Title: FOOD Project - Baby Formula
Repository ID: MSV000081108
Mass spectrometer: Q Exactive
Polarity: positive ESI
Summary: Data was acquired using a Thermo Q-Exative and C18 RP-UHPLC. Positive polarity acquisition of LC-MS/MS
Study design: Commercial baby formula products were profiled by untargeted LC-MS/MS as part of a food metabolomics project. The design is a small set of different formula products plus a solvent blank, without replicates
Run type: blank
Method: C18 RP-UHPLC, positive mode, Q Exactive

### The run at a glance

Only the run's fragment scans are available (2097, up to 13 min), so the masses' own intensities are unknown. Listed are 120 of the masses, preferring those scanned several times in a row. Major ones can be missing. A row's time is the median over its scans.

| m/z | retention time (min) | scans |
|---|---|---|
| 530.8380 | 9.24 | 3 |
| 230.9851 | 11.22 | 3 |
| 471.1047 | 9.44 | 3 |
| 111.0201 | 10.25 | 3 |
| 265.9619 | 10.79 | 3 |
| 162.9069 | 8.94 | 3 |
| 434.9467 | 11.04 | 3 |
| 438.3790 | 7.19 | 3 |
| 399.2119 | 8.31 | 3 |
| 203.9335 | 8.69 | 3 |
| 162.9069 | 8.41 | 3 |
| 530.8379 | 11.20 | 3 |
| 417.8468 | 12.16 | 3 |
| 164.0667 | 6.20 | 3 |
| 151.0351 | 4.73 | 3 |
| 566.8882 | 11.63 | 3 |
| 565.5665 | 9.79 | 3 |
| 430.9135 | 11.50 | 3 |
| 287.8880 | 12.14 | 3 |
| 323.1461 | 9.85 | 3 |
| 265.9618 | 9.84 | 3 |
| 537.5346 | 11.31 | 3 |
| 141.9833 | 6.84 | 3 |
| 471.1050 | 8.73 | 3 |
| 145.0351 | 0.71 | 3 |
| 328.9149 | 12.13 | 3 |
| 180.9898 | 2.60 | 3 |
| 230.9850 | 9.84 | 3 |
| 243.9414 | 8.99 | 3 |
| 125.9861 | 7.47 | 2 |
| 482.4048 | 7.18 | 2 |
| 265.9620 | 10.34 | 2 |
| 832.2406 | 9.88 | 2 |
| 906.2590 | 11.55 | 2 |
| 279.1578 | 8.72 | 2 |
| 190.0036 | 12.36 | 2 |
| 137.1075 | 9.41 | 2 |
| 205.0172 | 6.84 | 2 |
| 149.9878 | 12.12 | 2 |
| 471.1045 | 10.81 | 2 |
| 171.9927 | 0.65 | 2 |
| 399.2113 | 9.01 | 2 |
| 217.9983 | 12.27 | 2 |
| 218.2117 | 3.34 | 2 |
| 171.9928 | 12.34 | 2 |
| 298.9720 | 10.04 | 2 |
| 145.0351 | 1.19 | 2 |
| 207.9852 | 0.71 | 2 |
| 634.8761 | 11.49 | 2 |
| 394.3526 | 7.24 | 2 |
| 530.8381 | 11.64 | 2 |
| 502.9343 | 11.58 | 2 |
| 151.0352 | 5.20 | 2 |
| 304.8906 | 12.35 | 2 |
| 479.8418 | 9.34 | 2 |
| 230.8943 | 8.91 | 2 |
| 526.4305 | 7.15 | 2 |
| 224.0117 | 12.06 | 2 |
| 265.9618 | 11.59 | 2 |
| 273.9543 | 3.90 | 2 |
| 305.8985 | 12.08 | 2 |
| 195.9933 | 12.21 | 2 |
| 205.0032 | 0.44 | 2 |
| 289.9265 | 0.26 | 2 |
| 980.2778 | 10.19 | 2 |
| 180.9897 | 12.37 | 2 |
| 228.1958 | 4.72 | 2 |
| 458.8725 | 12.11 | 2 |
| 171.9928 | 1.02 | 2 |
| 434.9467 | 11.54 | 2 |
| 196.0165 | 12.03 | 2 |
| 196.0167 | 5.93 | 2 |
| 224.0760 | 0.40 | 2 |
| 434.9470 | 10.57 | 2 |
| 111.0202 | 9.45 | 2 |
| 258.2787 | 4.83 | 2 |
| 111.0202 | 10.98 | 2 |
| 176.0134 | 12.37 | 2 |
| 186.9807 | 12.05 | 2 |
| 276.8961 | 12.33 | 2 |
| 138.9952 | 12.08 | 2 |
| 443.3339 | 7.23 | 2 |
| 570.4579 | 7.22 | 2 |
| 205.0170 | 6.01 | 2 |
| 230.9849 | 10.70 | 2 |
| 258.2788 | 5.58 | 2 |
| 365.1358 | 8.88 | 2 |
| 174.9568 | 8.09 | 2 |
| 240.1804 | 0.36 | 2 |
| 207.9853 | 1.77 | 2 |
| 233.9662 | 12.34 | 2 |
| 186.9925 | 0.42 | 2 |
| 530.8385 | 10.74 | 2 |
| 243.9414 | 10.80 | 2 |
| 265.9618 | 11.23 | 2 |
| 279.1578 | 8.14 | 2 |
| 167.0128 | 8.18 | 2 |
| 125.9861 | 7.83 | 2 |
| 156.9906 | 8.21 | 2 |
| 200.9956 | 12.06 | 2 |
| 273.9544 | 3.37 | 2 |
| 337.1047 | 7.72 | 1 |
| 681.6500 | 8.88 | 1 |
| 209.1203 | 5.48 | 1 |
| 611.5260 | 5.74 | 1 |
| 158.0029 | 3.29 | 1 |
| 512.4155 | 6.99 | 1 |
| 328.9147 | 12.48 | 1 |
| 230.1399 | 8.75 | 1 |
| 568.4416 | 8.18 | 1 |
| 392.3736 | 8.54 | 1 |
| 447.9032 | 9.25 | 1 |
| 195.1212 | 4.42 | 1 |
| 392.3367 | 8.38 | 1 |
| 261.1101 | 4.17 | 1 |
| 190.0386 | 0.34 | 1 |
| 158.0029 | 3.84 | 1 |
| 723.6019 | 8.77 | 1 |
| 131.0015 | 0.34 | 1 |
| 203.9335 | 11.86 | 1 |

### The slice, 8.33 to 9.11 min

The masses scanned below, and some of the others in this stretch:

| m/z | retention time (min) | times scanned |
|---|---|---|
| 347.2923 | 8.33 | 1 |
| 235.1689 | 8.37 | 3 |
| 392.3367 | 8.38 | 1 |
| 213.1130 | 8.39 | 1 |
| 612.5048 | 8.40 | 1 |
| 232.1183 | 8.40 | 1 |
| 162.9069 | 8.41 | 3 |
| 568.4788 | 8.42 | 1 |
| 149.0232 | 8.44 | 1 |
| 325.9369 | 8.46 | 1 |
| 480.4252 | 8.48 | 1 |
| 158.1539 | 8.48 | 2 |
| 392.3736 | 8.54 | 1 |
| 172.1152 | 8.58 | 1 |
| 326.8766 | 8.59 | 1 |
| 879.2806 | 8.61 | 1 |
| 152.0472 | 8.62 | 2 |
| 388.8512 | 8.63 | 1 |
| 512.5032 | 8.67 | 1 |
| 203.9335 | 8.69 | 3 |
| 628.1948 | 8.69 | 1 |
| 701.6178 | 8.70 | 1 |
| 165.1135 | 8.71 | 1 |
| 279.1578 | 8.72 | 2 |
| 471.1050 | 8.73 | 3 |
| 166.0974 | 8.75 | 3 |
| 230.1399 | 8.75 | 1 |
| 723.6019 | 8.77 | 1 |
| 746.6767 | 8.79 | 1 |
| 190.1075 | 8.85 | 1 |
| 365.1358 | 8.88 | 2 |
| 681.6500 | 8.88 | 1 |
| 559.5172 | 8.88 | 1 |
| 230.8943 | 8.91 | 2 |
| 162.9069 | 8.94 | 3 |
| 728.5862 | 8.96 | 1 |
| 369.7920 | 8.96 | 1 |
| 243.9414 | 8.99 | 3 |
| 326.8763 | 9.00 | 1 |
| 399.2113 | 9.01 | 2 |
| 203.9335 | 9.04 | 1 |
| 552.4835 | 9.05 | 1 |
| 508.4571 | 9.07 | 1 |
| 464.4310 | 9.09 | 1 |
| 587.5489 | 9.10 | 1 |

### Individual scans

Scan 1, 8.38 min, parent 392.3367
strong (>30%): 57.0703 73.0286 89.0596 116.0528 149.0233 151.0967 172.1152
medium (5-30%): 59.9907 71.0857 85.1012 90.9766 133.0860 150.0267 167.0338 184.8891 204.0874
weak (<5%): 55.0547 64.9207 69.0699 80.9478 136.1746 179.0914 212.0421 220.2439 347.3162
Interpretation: Ion C21H46NO5+, likely [M+NH4]+ of C21H42O5; structure open. Confidence 0.75.
Assigned peaks:
  151.0967: C6H15O4+
  85.1012: C6H13+
  73.0286: C3H5O2+
  71.0857: C5H11+
  57.0703: C4H9+
Candidates for C21H42O5 [M+NH4]+, with the chance of each:
  CCCCCCCCCCCCCCOCCOCCOCCOC=O (in silico) 0.17
  something else 0.83

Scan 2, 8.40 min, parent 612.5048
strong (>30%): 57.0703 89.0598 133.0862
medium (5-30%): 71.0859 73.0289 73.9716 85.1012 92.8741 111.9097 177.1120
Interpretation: [M+NH4]+ of C32H66O9; a weak lead is CCCCCCCCCCCCCCCCOCCOCCOCCOCCOCCOCCOCCOCCO or something close to it. Confidence 0.68.
Assigned peaks:
  85.1012: C6H13+
  73.0289: C3H5O2+
  71.0859: C5H11+
  57.0703: C4H9+

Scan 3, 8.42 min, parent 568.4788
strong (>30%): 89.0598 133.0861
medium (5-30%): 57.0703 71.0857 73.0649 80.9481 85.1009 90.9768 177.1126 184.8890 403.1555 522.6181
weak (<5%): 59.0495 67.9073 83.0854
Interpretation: [M+NH4]+ of C30H62O8; a weak lead is CCCCCCCCCCCCCCCCOCCOCCOCCOCCOCCOCCOCCO or something close to it. Confidence 0.64. Class: Organooxygen compounds.
Assigned peaks:
  85.1009: C6H13+
  83.0854: C6H11+
  73.0649: C4H9O+
  71.0857: C5H11+
  59.0495: C3H7O+
  57.0703: C4H9+

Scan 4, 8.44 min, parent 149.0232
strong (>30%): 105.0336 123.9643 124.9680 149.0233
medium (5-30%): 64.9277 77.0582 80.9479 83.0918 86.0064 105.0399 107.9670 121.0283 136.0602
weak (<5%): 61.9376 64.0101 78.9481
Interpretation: Tentative composition C8H5O3+. Possibly formed in the source.

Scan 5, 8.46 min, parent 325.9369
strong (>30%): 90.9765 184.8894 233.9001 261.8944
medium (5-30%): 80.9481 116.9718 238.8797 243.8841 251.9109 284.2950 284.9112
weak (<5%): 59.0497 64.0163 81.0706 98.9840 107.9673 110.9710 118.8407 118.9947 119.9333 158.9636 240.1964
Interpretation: Reads as inorganic or metal-containing ion. Confidence 0.80.

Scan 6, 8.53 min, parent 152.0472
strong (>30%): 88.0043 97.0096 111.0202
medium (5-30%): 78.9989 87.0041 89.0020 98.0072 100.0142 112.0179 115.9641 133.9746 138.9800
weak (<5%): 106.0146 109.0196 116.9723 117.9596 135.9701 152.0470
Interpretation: Tentative composition C6H11KNO+. Another ion of the same compound would help confirm this. Much of the strong signal is not assigned to this ion.

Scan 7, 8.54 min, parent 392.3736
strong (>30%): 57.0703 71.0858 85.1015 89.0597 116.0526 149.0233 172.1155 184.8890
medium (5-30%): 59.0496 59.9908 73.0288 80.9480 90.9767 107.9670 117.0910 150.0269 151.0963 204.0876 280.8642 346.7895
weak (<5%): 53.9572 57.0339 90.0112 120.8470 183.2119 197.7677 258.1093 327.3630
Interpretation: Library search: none. No formula scored well.

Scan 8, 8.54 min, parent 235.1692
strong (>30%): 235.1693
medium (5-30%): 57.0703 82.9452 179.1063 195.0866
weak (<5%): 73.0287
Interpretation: Ion C15H23O2+, likely [M+H]+ of C15H22O2; structure open. Confidence 0.87.
Assigned peaks:
  235.1693: C15H23O2+ precursor
  179.1063: C11H15O2+
  73.0287: C3H5O2+
  57.0703: C4H9+
Candidates for C15H22O2 [M+H]+, with the chance of each:
  3,5-Ditert-butyl-4-hydroxybenzaldehyde, CC(C)(C)c1cc(C=O)cc(C(C)(C)C)c1O 0.37
  3,5-Di-tert-butylsalicylaldehyde, CC(C)(C)c1cc(C=O)c(O)c(C(C)(C)C)c1 0.07
  something else 0.56

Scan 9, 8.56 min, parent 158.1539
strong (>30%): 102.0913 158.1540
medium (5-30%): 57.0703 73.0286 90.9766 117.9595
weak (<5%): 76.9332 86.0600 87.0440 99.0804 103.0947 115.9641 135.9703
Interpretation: Tentative composition C9H20NO+. Confidence 0.66.
Assigned peaks:
  158.1540: C9H20NO+ precursor
  102.0913: C5H12NO+
  86.0600: C4H8NO+
  57.0703: C4H9+

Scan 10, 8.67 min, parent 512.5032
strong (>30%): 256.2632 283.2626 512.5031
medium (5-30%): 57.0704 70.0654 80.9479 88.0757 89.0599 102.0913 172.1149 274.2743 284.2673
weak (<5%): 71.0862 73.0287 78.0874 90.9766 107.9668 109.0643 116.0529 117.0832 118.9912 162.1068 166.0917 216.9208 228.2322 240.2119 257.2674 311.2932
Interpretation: The ion is C32H66NO3+. Confidence 0.99.
Assigned peaks:
  512.5031: C32H66NO3+ precursor
  283.2626: C18H35O2+
  274.2743: C16H36NO2+
  256.2632: C16H34NO+
  228.2322: C14H30NO+
  102.0913: C5H12NO+
  88.0757: C4H10NO+
  70.0654: C4H8N+
  57.0704: C4H9+

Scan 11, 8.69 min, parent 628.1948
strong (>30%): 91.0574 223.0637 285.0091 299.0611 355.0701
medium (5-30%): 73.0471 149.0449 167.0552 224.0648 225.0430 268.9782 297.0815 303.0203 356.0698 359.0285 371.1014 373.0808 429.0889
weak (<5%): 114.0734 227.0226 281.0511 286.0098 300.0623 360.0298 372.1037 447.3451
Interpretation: Reads as siloxane background ion. Confidence 0.95.

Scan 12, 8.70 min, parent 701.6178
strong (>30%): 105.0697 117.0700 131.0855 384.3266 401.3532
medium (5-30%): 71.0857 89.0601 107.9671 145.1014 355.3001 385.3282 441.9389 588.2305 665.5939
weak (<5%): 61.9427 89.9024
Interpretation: [M+H]+ of C44H80N2O4; a weak lead is CCCCCCC(O)CCCCCCCCCCC(=O)NCc1cccc(CNC(=O)CCCCCCCCCCC(O)CCCCCC)c1 or something close to it. Confidence 0.52. Class: Fatty Acyls.
Assigned peaks:
  665.5939: C44H77N2O2+
  401.3532: C26H45N2O+
  384.3266: C26H42NO+
  355.3001: C25H39O+
  145.1014: C11H13+
  131.0855: C10H11+
  117.0700: C9H9+
  105.0697: C8H9+
  71.0857: C5H11+

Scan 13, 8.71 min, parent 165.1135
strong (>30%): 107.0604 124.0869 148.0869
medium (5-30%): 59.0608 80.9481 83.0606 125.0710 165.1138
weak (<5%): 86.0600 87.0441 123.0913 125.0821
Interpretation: The ion is C8H13N4+. Confidence 1.00.
Assigned peaks:
  165.1138: C8H13N4+ precursor
  148.0869: C8H10N3+
  124.0869: C6H10N3+
  107.0604: C6H7N2+
  83.0606: C4H7N2+
  59.0608: C2H7N2+

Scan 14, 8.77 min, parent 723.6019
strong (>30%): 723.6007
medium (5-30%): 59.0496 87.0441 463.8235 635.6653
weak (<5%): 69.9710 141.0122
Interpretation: Elutes with scan 12, and the two masses fit one molecule, C44H80N2O4, as [M+H]+ there and [M+Na]+ here. From this scan alone: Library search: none. No formula scored well.

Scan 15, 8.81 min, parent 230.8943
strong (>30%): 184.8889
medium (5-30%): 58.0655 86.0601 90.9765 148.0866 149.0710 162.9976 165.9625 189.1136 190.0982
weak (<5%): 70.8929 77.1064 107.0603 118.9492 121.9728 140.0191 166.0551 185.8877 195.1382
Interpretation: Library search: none. No formula scored well. Precursor loses CH2O2 to 184.8889.

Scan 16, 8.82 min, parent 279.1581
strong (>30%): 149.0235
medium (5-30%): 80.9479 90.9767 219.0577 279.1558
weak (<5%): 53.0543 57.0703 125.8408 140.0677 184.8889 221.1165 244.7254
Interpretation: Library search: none. Candidate ion formulas, none certain: C16H23O4+ 0.12.

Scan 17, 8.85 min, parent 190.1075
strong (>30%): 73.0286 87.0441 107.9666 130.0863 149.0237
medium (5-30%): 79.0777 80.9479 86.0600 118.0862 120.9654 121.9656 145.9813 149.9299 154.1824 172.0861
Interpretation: The ion is C8H16NO4+. Confidence 0.97.
Assigned peaks:
  130.0863: C6H12NO2+
  118.0862: C5H12NO2+
  87.0441: C4H7O2+
  86.0600: C4H8NO+
  73.0286: C3H5O2+

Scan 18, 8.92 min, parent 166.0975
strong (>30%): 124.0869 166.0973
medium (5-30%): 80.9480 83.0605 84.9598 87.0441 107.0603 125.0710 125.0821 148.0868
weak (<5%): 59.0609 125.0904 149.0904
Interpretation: Ion C8H12N3O+, likely [M+H]+ of C8H11N3O; structure open. Confidence 0.87.
Assigned peaks:
  166.0973: C8H12N3O+ precursor
  148.0868: C8H10N3+
  125.0710: C6H9N2O+
  124.0869: C6H10N3+
  107.0603: C6H7N2+
  83.0605: C4H7N2+
Candidates for C8H11N3O [M+H]+, with the chance of each:
  N-(2,5-dimethylpyrimidin-4-yl)acetamide, CC(=O)Nc1nc(C)ncc1C (in silico) 0.09
  CC(=O)Nc1cnc(C)nc1C (in silico) 0.04
  CC(=O)Nc1nc(C)cnc1C (in silico) 0.04
  something else 0.83

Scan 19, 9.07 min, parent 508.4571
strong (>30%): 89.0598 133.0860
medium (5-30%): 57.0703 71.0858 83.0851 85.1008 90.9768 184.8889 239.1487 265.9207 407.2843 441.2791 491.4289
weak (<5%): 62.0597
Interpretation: Ion C28H62NO6+, likely [M+NH4]+ of C28H58O6; structure open. Confidence 0.91. Class: Organooxygen compounds.
Assigned peaks:
  491.4289: C28H59O6+
  239.1487: C10H23O6+
  85.1008: C6H13+
  83.0851: C6H11+
  71.0858: C5H11+
  57.0703: C4H9+
Candidates for C28H58O6 [M+NH4]+, with the chance of each:
  2-[2-[2-[2-(2-octadecoxyethoxy)ethoxy]ethoxy]ethoxy]ethanol, CCCCCCCCCCCCCCCCCCOCCOCCOCCOCCOCCO 0.49
  something else 0.51

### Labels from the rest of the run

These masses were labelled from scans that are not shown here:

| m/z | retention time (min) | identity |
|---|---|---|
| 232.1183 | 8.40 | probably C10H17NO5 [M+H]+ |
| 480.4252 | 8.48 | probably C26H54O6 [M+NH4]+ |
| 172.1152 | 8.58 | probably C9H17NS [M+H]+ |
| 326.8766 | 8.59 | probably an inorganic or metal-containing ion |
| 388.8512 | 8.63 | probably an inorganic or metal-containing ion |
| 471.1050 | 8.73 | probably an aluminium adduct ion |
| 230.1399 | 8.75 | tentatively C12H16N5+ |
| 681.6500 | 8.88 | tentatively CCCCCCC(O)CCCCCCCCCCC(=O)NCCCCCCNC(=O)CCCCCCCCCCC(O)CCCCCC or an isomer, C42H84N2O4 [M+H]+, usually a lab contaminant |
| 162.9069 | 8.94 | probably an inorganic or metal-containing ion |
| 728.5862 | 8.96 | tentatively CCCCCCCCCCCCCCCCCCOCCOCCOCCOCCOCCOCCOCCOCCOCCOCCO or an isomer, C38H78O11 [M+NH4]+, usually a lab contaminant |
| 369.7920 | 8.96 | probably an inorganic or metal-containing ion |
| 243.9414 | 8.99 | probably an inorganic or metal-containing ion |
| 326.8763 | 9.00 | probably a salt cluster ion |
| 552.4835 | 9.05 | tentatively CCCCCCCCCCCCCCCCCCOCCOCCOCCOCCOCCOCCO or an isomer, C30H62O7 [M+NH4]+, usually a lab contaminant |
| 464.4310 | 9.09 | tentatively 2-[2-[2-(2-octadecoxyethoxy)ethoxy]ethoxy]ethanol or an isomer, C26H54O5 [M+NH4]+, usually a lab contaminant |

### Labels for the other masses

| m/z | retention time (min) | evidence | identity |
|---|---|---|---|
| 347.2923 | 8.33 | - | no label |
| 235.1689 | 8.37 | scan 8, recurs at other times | probably C15H22O2 [M+H]+ (perhaps background, or a peak's tail) |
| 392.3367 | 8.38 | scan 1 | probably C21H42O5 [M+NH4]+, in a PEG-type series, so probably a contaminant |
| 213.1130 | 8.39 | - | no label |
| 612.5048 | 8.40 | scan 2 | tentatively CCCCCCCCCCCCCCCCOCCOCCOCCOCCOCCOCCOCCOCCO or an isomer, C32H66O9 [M+NH4]+, usually a lab contaminant |
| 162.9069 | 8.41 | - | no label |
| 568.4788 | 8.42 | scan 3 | tentatively CCCCCCCCCCCCCCCCOCCOCCOCCOCCOCCOCCOCCO or an isomer, C30H62O8 [M+NH4]+, usually a lab contaminant |
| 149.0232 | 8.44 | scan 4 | tentatively C8H5O3+ |
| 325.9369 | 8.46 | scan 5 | probably an inorganic or metal-containing ion |
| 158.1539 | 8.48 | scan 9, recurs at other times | tentatively C9H20NO+ (perhaps background, or a peak's tail) |
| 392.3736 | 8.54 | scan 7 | no label |
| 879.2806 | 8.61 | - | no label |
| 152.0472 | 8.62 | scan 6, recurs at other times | tentatively C6H11KNO+ (the spectrum may be mixed) (perhaps background, or a peak's tail) |
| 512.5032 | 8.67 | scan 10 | C32H66NO3+ |
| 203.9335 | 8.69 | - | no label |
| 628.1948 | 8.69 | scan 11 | probably a siloxane background ion |
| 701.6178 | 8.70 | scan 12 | tentatively CCCCCCC(O)CCCCCCCCCCC(=O)NCc1cccc(CNC(=O)CCCCCCCCCCC(O)CCCCCC)c1 or an isomer, C44H80N2O4 [M+H]+, usually a lab contaminant |
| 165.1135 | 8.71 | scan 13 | C8H13N4+ |
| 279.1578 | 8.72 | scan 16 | no label |
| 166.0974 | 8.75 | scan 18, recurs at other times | probably C8H11N3O [M+H]+ (perhaps background, or a peak's tail) |
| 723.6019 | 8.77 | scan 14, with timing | probably [M+Na]+ of the molecule that gives 701.6178 (C44H80N2O4), usually a lab contaminant |
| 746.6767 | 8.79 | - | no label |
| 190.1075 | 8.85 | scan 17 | C8H16NO4+ |
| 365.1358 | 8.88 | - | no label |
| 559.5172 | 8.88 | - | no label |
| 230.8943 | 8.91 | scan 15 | no label |
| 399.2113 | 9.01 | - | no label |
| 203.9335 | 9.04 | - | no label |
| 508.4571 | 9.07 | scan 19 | probably C28H58O6 [M+NH4]+, in a PEG-type series, so probably a contaminant |
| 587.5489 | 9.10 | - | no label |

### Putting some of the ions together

- At 8.70 min, 2 masses probably come from one molecule, tentatively CCCCCCC(O)CCCCCCCCCCC(=O)NCc1cccc(CNC(=O)CCCCCCCCCCC(O)CCCCCC)c1 or an isomer (C44H80N2O4), usually a lab contaminant: 701.6178 [M+H]+ and 723.6019 [M+Na]+.